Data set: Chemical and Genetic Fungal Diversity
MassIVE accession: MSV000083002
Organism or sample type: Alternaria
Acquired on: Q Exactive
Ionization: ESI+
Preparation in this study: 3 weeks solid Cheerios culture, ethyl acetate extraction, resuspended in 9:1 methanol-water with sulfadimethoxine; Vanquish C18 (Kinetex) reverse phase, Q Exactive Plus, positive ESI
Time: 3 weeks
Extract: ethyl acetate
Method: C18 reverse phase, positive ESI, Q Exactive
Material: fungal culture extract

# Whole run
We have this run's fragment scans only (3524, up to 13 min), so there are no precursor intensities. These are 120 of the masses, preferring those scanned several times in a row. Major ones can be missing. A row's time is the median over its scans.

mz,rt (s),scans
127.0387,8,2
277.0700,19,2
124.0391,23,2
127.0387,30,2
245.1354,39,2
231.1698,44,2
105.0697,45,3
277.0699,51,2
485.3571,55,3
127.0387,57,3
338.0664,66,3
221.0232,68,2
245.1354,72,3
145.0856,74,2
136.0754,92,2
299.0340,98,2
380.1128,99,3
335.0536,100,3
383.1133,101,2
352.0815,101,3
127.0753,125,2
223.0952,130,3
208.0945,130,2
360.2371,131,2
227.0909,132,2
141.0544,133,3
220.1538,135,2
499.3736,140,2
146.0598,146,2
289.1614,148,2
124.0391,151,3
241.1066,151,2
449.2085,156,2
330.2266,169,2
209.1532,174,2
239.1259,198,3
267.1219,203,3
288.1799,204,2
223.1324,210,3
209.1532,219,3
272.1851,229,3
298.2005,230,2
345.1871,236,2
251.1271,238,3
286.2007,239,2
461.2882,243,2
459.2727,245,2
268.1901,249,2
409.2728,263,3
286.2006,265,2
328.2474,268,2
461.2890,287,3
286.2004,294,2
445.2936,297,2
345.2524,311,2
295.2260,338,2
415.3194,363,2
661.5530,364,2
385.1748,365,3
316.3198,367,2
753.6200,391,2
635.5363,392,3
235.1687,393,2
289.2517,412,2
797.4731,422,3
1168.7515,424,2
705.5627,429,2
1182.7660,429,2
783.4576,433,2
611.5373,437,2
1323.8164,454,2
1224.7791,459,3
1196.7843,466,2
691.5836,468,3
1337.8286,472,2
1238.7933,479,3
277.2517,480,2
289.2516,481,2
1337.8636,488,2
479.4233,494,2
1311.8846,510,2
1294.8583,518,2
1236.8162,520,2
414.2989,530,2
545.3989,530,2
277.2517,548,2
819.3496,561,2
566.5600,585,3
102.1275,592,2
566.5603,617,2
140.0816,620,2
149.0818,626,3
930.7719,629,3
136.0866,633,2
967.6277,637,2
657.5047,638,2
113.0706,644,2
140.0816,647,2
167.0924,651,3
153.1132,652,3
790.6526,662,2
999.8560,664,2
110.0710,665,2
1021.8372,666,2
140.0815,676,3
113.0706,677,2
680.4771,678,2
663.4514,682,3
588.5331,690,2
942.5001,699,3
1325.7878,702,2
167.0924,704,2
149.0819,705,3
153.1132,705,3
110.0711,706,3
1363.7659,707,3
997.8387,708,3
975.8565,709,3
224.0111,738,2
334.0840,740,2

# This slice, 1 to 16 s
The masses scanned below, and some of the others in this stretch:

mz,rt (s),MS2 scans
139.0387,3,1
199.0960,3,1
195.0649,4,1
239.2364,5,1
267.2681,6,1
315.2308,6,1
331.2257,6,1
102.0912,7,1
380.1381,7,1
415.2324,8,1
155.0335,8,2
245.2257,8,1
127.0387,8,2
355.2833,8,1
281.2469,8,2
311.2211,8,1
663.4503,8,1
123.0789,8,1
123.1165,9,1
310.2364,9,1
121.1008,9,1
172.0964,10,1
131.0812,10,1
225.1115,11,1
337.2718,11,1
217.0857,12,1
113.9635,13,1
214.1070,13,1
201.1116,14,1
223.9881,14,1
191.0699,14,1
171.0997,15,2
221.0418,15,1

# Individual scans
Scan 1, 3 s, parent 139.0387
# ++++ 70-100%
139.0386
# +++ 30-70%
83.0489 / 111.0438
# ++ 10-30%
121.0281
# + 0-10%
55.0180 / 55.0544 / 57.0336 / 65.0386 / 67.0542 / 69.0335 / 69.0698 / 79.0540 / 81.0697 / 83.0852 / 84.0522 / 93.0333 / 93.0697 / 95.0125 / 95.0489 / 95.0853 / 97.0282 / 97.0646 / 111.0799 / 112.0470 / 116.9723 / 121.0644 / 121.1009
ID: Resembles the [M+H]+ spectrum of 4-Methylcatechol (Cc1ccc(O)c(O)c1, m/z 125.0597); the precursor differs by +O -H2. That gives C7H6O3 ([M+H]+). The scaffold is a hypothesis.
Annotated peaks:
55.0180: C3H3O+ (loss of C4H4O2)
55.0544: C4H7+ (loss of C3O3)
67.0542: C5H7+ (loss of C2O3)
69.0335: C4H5O+ (loss of C3H2O2)
83.0489: C5H7O+ (loss of C2O2)
93.0333: C6H5O+ (loss of CH2O2)
95.0489: C6H7O+ (loss of CO2)
97.0282: C5H5O2+ (loss of C2H2O)
111.0438: C6H7O2+ (loss of CO)
121.0281: C7H5O2+ (loss of H2O)
139.0386: C7H7O3+ (precursor)

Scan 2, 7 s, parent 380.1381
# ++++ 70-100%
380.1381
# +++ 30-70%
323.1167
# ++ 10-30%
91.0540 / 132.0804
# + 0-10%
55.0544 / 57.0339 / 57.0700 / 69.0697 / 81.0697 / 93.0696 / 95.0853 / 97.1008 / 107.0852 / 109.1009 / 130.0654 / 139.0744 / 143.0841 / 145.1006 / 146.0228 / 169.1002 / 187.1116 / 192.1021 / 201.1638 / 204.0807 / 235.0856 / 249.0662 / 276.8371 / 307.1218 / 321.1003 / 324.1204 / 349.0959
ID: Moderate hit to Benzomalvin B, CN1C(=O)c2ccccc2-n2c(nc3ccccc3c2=O)C1=Cc1ccccc1; C24H17N3O2 as [M+H]+. The formula is firmer than the structure.
Annotated peaks:
91.0540: C7H7+
130.0654: C9H8N+
132.0804: C9H10N+
204.0807: C15H10N+
235.0856: C15H11N2O+
249.0662: C15H9N2O2+
307.1218: C22H15N2+ (loss of C2H3NO2)
321.1003: C22H13N2O+ (loss of C2H5NO)
323.1167: C22H15N2O+ (loss of C2H3NO)
349.0959: C23H13N2O2+ (loss of CH5N)
380.1381: C24H18N3O2+ (precursor)

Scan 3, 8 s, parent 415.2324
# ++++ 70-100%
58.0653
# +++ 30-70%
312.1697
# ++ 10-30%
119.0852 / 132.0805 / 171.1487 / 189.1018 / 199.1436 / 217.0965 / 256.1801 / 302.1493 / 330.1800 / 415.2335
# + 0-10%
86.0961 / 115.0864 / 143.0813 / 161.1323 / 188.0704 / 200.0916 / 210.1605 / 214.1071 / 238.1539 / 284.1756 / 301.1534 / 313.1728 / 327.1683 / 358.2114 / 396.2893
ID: C22H30N4O4, seen as [M+H]+. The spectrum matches Tentoxin, CC(C)CC1NC(=O)C(C)N(C)C(=O)CNC(=O)C(=Cc2ccccc2)N(C)C1=O (MSI level 2). Stereochemistry is not determined.
Annotated peaks:
58.0653: C3H8N+
86.0961: C5H12N+
115.0864: C5H11N2O+
132.0805: C9H10N+
143.0813: C6H11N2O2+
171.1487: C9H19N2O+
188.0704: C11H10NO2+
189.1018: C11H13N2O+
199.1436: C10H19N2O2+
217.0965: C12H13N2O2+
238.1539: C12H20N3O2+
256.1801: C16H22N3+
284.1756: C17H22N3O+
301.1534: C17H21N2O3+
302.1493: C16H20N3O3+
312.1697: C18H22N3O2+
327.1683: C19H23N2O3+ (loss of C3H8N2O)
330.1800: C18H24N3O3+ (loss of C4H7NO)
358.2114: C20H28N3O3+ (loss of C2H3NO)
415.2335: C22H31N4O4+ (precursor)

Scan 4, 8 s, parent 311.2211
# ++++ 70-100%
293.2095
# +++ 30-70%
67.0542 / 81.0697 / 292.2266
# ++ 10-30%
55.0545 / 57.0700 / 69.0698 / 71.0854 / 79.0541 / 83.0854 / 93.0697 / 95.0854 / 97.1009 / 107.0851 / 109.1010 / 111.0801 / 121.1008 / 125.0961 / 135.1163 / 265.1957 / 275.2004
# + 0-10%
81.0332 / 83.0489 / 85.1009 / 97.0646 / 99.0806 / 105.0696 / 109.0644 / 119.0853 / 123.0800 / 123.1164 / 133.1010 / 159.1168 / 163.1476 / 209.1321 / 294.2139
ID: The ion is C18H31O4+. (p = 1.00).
Annotated peaks:
55.0545: C4H7+
57.0700: C4H9+
67.0542: C5H7+
69.0698: C5H9+
71.0854: C5H11+
79.0541: C6H7+
81.0332: C5H5O+
81.0697: C6H9+
83.0489: C5H7O+
83.0854: C6H11+
85.1009: C6H13+
93.0697: C7H9+
95.0854: C7H11+
97.0646: C6H9O+
97.1009: C7H13+
99.0806: C6H11O+
105.0696: C8H9+
107.0851: C8H11+
109.0644: C7H9O+
109.1010: C8H13+
111.0801: C7H11O+
119.0853: C9H11+
123.0800: C8H11O+
125.0961: C8H13O+
133.1010: C10H13+
135.1163: C10H15+
159.1168: C12H15+
163.1476: C12H19+
209.1321: C16H17+
275.2004: C18H27O2+ (loss of 2 H2O)
293.2095: C18H29O3+ (loss of H2O)

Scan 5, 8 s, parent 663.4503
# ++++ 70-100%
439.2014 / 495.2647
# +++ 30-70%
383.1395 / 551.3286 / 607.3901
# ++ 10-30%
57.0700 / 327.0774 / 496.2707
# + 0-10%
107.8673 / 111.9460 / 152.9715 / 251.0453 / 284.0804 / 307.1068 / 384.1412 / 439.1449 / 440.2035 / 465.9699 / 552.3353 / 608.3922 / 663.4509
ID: Tris(2,4-di-tert-butylphenyl)phosphate, C42H63O4P, [M+H]+, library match (level 2). SMILES CC(C)(C)c1ccc(OP(=O)(Oc2ccc(C(C)(C)C)cc2C(C)(C)C)Oc2ccc(C(C)(C)C)cc2C(C)(C)C)c(C(C)(C)C)c1.
Annotated peaks:
327.0774: C18H16O4P+
383.1395: C22H24O4P+
439.2014: C26H32O4P+
495.2647: C30H40O4P+
551.3286: C34H48O4P+
607.3901: C38H56O4P+ (loss of C4H8)
663.4509: C42H64O4P+ (precursor)

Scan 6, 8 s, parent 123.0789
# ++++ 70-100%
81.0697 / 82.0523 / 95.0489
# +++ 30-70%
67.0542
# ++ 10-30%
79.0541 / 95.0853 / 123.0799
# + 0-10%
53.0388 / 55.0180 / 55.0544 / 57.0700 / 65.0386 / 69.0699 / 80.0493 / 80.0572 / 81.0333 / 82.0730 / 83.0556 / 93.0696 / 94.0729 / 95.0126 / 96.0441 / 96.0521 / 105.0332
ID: The ion is C8H11O+. (p = 0.92).
Annotated peaks:
55.0180: C3H3O+ (loss of C5H8)
55.0544: C4H7+ (loss of C4H4O)
67.0542: C5H7+ (loss of C3H4O)
79.0541: C6H7+ (loss of C2H4O)
81.0697: C6H9+ (loss of C2H2O)
95.0489: C6H7O+ (loss of C2H4)
95.0853: C7H11+ (loss of CO)
123.0799: C8H11O+ (precursor)

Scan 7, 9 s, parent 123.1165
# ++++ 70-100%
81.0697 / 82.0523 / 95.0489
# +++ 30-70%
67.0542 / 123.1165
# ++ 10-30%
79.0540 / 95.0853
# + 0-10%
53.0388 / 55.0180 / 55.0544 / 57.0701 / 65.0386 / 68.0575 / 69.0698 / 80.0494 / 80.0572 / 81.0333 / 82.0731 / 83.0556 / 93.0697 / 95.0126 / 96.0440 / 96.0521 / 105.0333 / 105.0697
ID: The ion is C9H15+. (p = 0.98).
Annotated peaks:
53.0388: C4H5+ (loss of C5H10)
55.0544: C4H7+ (loss of C5H8)
67.0542: C5H7+ (loss of C4H8)
79.0540: C6H7+ (loss of C3H8)
81.0697: C6H9+ (loss of C3H6)
95.0853: C7H11+ (loss of C2H4)

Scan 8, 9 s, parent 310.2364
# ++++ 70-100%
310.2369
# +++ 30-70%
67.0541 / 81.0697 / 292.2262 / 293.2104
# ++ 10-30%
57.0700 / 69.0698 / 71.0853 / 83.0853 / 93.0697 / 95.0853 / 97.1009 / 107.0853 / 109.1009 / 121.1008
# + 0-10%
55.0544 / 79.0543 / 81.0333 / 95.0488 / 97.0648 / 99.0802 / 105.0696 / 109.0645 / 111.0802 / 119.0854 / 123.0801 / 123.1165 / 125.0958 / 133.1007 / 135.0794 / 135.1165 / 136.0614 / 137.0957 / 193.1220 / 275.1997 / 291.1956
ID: The ion is C18H32NO3+. (p = 1.00).
Annotated peaks:
55.0544: C4H7+
57.0700: C4H9+
67.0541: C5H7+
69.0698: C5H9+
71.0853: C5H11+
79.0543: C6H7+
81.0333: C5H5O+
81.0697: C6H9+
83.0853: C6H11+
93.0697: C7H9+
95.0488: C6H7O+
95.0853: C7H11+
97.0648: C6H9O+
97.1009: C7H13+
99.0802: C6H11O+
105.0696: C8H9+
107.0853: C8H11+
109.0645: C7H9O+
109.1009: C8H13+
111.0802: C7H11O+
119.0854: C9H11+
123.0801: C8H11O+
125.0958: C8H13O+
133.1007: C10H13+
135.0794: C9H11O+
135.1165: C10H15+
137.0957: C9H13O+
193.1220: C12H17O2+
275.1997: C18H27O2+ (loss of H2O + NH3)
292.2262: C18H30NO2+ (loss of H2O)
293.2104: C18H29O3+ (loss of NH3)
310.2369: C18H32NO3+ (precursor)

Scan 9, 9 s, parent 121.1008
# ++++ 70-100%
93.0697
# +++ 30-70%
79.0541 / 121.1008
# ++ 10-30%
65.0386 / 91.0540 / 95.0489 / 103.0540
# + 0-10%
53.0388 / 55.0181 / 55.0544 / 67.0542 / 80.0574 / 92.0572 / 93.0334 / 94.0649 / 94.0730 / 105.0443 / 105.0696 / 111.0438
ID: The ion is C9H13+. May be an in-source fragment. (p = 1.00).
Annotated peaks:
53.0388: C4H5+ (loss of C5H8)
55.0544: C4H7+ (loss of C5H6)
65.0386: C5H5+ (loss of C4H8)
67.0542: C5H7+ (loss of C4H6)
79.0541: C6H7+ (loss of C3H6)
91.0540: C7H7+ (loss of C2H6)
93.0697: C7H9+ (loss of C2H4)
105.0696: C8H9+ (loss of CH4)

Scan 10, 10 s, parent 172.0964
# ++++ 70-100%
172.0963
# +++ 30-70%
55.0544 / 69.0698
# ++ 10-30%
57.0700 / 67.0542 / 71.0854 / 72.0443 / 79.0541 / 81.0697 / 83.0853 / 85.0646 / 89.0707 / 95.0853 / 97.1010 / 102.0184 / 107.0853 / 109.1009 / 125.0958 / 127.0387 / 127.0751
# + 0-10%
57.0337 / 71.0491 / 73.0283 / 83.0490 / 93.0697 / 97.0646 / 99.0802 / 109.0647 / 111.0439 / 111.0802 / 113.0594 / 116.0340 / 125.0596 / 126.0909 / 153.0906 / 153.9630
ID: The ion is C8H14NO3+. (p = 0.99).
Annotated peaks:
55.0544: C4H7+
57.0337: C3H5O+
57.0700: C4H9+
67.0542: C5H7+
69.0698: C5H9+
71.0491: C4H7O+
71.0854: C5H11+
72.0443: C3H6NO+
73.0283: C3H5O2+ (loss of C5H9NO)
79.0541: C6H7+ (loss of C2H7NO3)
81.0697: C6H9+ (loss of C2H5NO3)
83.0490: C5H7O+ (loss of C3H7NO2)
83.0853: C6H11+ (loss of C2H3NO3)
85.0646: C5H9O+ (loss of C3H5NO2)
93.0697: C7H9+ (loss of CH5NO3)
95.0853: C7H11+ (loss of CH3NO3)
97.0646: C6H9O+ (loss of C2H5NO2)
97.1010: C7H13+ (loss of CHNO3)
99.0802: C6H11O+ (loss of C2H3NO2)
102.0184: C3H4NO3+ (loss of C5H10)
109.0647: C7H9O+ (loss of CH5NO2)
111.0439: C6H7O2+ (loss of C2H7NO)
111.0802: C7H11O+ (loss of CH3NO2)
113.0594: C6H9O2+ (loss of C2H5NO)
116.0340: C4H6NO3+ (loss of C4H8)
125.0596: C7H9O2+ (loss of CH5NO)
126.0909: C7H12NO+ (loss of CH2O2)
127.0387: C6H7O3+ (loss of C2H7N)
127.0751: C7H11O2+ (loss of CH3NO)
172.0963: C8H14NO3+ (precursor)

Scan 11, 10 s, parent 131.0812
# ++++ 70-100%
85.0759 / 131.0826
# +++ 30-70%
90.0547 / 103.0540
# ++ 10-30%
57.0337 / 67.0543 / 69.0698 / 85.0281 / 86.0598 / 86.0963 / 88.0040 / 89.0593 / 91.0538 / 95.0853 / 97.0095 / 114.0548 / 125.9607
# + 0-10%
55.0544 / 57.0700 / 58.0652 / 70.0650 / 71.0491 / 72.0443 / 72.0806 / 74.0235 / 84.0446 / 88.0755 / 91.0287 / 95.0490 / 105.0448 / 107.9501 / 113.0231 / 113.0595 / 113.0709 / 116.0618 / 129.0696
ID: The ion is C5H11N2O2+. (p = 1.00).
Annotated peaks:
55.0544: C4H7+ (loss of CH4N2O2)
57.0337: C3H5O+ (loss of C2H6N2O)
57.0700: C4H9+ (loss of CH2N2O2)
58.0652: C3H8N+ (loss of C2H3NO2)
70.0650: C4H8N+ (loss of CH3NO2)
71.0491: C4H7O+ (loss of CH4N2O)
72.0443: C3H6NO+ (loss of C2H5NO)
72.0806: C4H10N+ (loss of CHNO2)
74.0235: C2H4NO2+ (loss of C3H7N)
84.0446: C4H6NO+ (loss of CH5NO)
85.0281: C4H5O2+ (loss of CH6N2)
85.0759: C4H9N2+ (loss of CH2O2)
86.0598: C4H8NO+ (loss of CH3NO)
88.0755: C4H10NO+ (loss of HNCO)
89.0593: C4H9O2+ (loss of CH2N2)
90.0547: C3H8NO2+ (loss of C2H3N)
114.0548: C5H8NO2+ (loss of NH3)
131.0826: C5H11N2O2+ (precursor)

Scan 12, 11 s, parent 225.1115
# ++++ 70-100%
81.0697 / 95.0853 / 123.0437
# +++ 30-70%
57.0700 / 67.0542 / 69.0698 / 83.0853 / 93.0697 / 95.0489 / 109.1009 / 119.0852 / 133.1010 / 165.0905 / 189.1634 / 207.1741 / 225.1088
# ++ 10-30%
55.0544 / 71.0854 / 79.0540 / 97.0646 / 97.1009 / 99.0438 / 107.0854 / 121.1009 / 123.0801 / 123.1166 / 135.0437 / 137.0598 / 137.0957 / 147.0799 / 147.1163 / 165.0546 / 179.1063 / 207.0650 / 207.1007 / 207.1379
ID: The ion is C12H17O4+. (p = 0.94).
Annotated peaks:
55.0544: C4H7+
57.0700: C4H9+
67.0542: C5H7+
69.0698: C5H9+
71.0854: C5H11+
79.0540: C6H7+
81.0697: C6H9+
83.0853: C6H11+
93.0697: C7H9+
95.0489: C6H7O+
95.0853: C7H11+
97.0646: C6H9O+
97.1009: C7H13+
99.0438: C5H7O2+
107.0854: C8H11+
109.1009: C8H13+
119.0852: C9H11+
123.0437: C7H7O2+
123.0801: C8H11O+
133.1010: C10H13+ (loss of C2H4O4)
135.0437: C8H7O2+ (loss of C4H10O2)
137.0598: C8H9O2+ (loss of C4H8O2)
137.0957: C9H13O+ (loss of C3H4O3)
147.0799: C10H11O+ (loss of C2H6O3)
147.1163: C11H15+ (loss of CH2O4)
165.0546: C9H9O3+ (loss of C3H8O)
165.0905: C10H13O2+ (loss of C2H4O2)
179.1063: C11H15O2+ (loss of CH2O2)
207.1007: C12H15O3+ (loss of H2O)

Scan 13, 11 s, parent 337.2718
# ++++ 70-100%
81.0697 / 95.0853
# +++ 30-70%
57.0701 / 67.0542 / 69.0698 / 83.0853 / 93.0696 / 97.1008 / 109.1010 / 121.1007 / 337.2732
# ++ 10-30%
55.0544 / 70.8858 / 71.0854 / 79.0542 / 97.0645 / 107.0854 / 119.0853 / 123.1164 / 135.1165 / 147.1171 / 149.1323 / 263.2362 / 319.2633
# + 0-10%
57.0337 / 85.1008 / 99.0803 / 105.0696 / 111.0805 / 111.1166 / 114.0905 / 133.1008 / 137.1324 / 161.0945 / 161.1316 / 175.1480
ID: The ion is C21H37O3+. (p = 1.00).
Annotated peaks:
55.0544: C4H7+
57.0337: C3H5O+
57.0701: C4H9+
67.0542: C5H7+
69.0698: C5H9+
71.0854: C5H11+
79.0542: C6H7+
81.0697: C6H9+
83.0853: C6H11+
85.1008: C6H13+
93.0696: C7H9+
95.0853: C7H11+
97.0645: C6H9O+
97.1008: C7H13+
99.0803: C6H11O+
105.0696: C8H9+
107.0854: C8H11+
109.1010: C8H13+
111.0805: C7H11O+
111.1166: C8H15+
119.0853: C9H11+
133.1008: C10H13+
135.1165: C10H15+
137.1324: C10H17+
147.1171: C11H15+
149.1323: C11H17+
161.1316: C12H17+
175.1480: C13H19+
263.2362: C18H31O+ (loss of C3H6O2)
319.2633: C21H35O2+ (loss of H2O)
337.2732: C21H37O3+ (precursor)

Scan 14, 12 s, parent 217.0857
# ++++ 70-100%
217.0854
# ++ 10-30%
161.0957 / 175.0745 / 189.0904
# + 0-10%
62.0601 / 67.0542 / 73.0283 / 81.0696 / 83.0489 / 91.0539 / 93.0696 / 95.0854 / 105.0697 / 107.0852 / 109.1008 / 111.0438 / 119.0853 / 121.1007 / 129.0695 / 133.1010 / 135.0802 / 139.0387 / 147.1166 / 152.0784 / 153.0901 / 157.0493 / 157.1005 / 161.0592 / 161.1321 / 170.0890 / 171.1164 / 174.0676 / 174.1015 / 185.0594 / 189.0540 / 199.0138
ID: The ion is C13H13O3+. (p = 1.00).
Annotated peaks:
67.0542: C5H7+
73.0283: C3H5O2+
81.0696: C6H9+
83.0489: C5H7O+
91.0539: C7H7+
93.0696: C7H9+
105.0697: C8H9+
111.0438: C6H7O2+
119.0853: C9H11+ (loss of C4H2O3)
129.0695: C10H9+ (loss of C3H4O3)
133.1010: C10H13+ (loss of C3O3)
135.0802: C9H11O+ (loss of C4H2O2)
139.0387: C7H7O3+ (loss of C6H6)
161.0592: C10H9O2+ (loss of C3H4O)
161.0957: C11H13O+ (loss of C2O2)
174.0676: C11H10O2+•
175.0745: C11H11O2+ (loss of C2H2O)
185.0594: C12H9O2+ (loss of CH4O)
189.0540: C11H9O3+ (loss of C2H4)
189.0904: C12H13O2+ (loss of CO)
217.0854: C13H13O3+ (precursor)

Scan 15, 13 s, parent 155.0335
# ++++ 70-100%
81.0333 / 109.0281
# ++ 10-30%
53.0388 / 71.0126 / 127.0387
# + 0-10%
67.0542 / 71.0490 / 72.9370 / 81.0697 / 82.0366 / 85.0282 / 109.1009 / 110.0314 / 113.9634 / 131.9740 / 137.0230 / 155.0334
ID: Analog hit: Phloroglucinol | Oc1cc(O)cc(O)c1 | [M+H]+ | delta +27.9949 | +CO. Formula C7H6O4, [M+H]+. The formula is firmer than the structure.
Annotated peaks:
53.0388: C4H5+
71.0490: C4H7O+ (loss of C3O3)
81.0333: C5H5O+ (loss of C2H2O3)
85.0282: C4H5O2+ (loss of C3H2O2)
109.0281: C6H5O2+ (loss of CH2O2)
127.0387: C6H7O3+ (loss of CO)
137.0230: C7H5O3+ (loss of H2O)
155.0334: C7H7O4+ (precursor)

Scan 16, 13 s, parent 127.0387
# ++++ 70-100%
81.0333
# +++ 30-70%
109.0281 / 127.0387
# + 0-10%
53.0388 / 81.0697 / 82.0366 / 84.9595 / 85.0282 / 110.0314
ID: The ion is C6H7O3+. (p = 1.00).
Annotated peaks:
53.0388: C4H5+ (loss of C2H2O3)
81.0333: C5H5O+ (loss of CH2O2)
109.0281: C6H5O2+ (loss of H2O)
127.0387: C6H7O3+ (precursor)

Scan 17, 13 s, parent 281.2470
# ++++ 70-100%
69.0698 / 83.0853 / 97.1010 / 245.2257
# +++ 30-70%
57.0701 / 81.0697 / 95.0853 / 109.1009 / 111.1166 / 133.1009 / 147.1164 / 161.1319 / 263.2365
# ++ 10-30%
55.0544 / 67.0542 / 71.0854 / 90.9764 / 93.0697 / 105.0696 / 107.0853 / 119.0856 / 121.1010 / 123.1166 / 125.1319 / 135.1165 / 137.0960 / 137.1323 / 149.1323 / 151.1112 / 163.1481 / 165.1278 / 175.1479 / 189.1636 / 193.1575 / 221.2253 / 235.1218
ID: The ion is C18H33O2+. (p = 1.00).
Annotated peaks:
55.0544: C4H7+
57.0701: C4H9+
67.0542: C5H7+
69.0698: C5H9+
71.0854: C5H11+
81.0697: C6H9+
83.0853: C6H11+
93.0697: C7H9+
95.0853: C7H11+
97.1010: C7H13+
105.0696: C8H9+
107.0853: C8H11+
109.1009: C8H13+
111.1166: C8H15+
119.0856: C9H11+
125.1319: C9H17+
133.1009: C10H13+
135.1165: C10H15+
137.0960: C9H13O+
137.1323: C10H17+
147.1164: C11H15+
149.1323: C11H17+
151.1112: C10H15O+
163.1481: C12H19+
165.1278: C11H17O+
193.1575: C13H21O+ (loss of C5H12O)
221.2253: C16H29+ (loss of C2H4O2)
245.2257: C18H29+ (loss of 2 H2O)
263.2365: C18H31O+ (loss of H2O)

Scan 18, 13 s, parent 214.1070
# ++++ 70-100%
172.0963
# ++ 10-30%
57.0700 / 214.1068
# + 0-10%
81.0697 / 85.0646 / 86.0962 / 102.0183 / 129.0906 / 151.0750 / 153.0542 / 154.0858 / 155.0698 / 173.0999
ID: The ion is C10H16NO4+. (p = 1.00).
Annotated peaks:
57.0700: C4H9+
85.0646: C5H9O+
86.0962: C5H12N+
172.0963: C8H14NO3+ (loss of C2H2O)
214.1068: C10H16NO4+ (precursor)

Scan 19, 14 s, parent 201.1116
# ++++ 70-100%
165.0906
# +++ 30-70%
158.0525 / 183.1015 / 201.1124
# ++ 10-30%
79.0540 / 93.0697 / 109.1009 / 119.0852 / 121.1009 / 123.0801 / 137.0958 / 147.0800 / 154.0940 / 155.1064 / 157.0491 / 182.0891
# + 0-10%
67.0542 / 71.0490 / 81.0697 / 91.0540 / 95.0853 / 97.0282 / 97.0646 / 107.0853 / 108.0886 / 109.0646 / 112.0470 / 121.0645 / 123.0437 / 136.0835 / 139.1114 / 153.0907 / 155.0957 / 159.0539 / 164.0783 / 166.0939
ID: C10H17O4+; most likely C10H16O4 as [M+H]+. No structure assigned. (p = 0.95).
Annotated peaks:
67.0542: C5H7+
79.0540: C6H7+
81.0697: C6H9+
91.0540: C7H7+
93.0697: C7H9+
95.0853: C7H11+
97.0282: C5H5O2+
97.0646: C6H9O+
109.0646: C7H9O+ (loss of C3H8O3)
109.1009: C8H13+ (loss of C2H4O4)
119.0852: C9H11+
121.0645: C8H9O+
123.0437: C7H7O2+
123.0801: C8H11O+ (loss of C2H6O3)
137.0958: C9H13O+ (loss of CH2O2 + H2O)
139.1114: C9H15O+ (loss of CH2O3)
147.0800: C10H11O+ (loss of 3 H2O)
153.0907: C9H13O2+ (loss of CH4O2)
155.1064: C9H15O2+ (loss of CH2O2)
157.0491: C7H9O4+ (loss of C3H8)
165.0906: C10H13O2+ (loss of 2 H2O)
183.1015: C10H15O3+ (loss of H2O)
201.1124: C10H17O4+ (precursor)

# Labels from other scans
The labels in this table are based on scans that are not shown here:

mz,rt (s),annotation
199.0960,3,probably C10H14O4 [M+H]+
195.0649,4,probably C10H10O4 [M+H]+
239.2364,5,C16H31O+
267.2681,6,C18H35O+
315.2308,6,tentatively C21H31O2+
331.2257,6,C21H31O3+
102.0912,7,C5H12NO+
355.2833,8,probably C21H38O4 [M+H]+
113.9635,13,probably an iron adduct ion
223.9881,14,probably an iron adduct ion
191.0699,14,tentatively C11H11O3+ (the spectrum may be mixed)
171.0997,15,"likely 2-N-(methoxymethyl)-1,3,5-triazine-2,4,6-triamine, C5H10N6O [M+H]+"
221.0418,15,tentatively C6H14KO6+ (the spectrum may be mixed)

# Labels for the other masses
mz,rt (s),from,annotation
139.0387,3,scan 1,probably C7H6O3 [M+H]+
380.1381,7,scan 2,"tentatively Benzomalvin B or an isomer, C24H17N3O2 [M+H]+"
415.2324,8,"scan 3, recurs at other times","putatively Tentoxin or an isomer, C22H30N4O4 [M+H]+ (perhaps background, or a peak's tail)"
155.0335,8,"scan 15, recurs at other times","probably C7H6O4 [M+H]+ (perhaps background, or a peak's tail)"
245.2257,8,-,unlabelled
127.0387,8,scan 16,C6H7O3+
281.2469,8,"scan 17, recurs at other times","C18H33O2+ (perhaps background, or a peak's tail)"
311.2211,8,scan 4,C18H31O4+
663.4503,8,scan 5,"putatively Tris(2,4-di-tert-butylphenyl)phosphate, C42H63O4P [M+H]+, usually a lab contaminant"
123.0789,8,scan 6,C8H11O+
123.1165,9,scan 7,C9H15+
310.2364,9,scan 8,C18H32NO3+
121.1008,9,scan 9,C9H13+
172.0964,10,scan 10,C8H14NO3+
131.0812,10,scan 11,C5H11N2O2+
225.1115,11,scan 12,C12H17O4+
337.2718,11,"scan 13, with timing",probably [M+H-H2O]+ of the molecule that gives 355.2833 (C21H38O4)
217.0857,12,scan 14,C13H13O3+
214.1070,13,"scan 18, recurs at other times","C10H16NO4+ (perhaps background, or a peak's tail)"
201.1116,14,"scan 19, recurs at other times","probably C10H16O4 [M+H]+ (perhaps background, or a peak's tail)"

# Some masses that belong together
- At 8 s, 2 masses probably come from one molecule, C21H38O4: 355.2833 [M+H]+ and 337.2718 [M+H-H2O]+.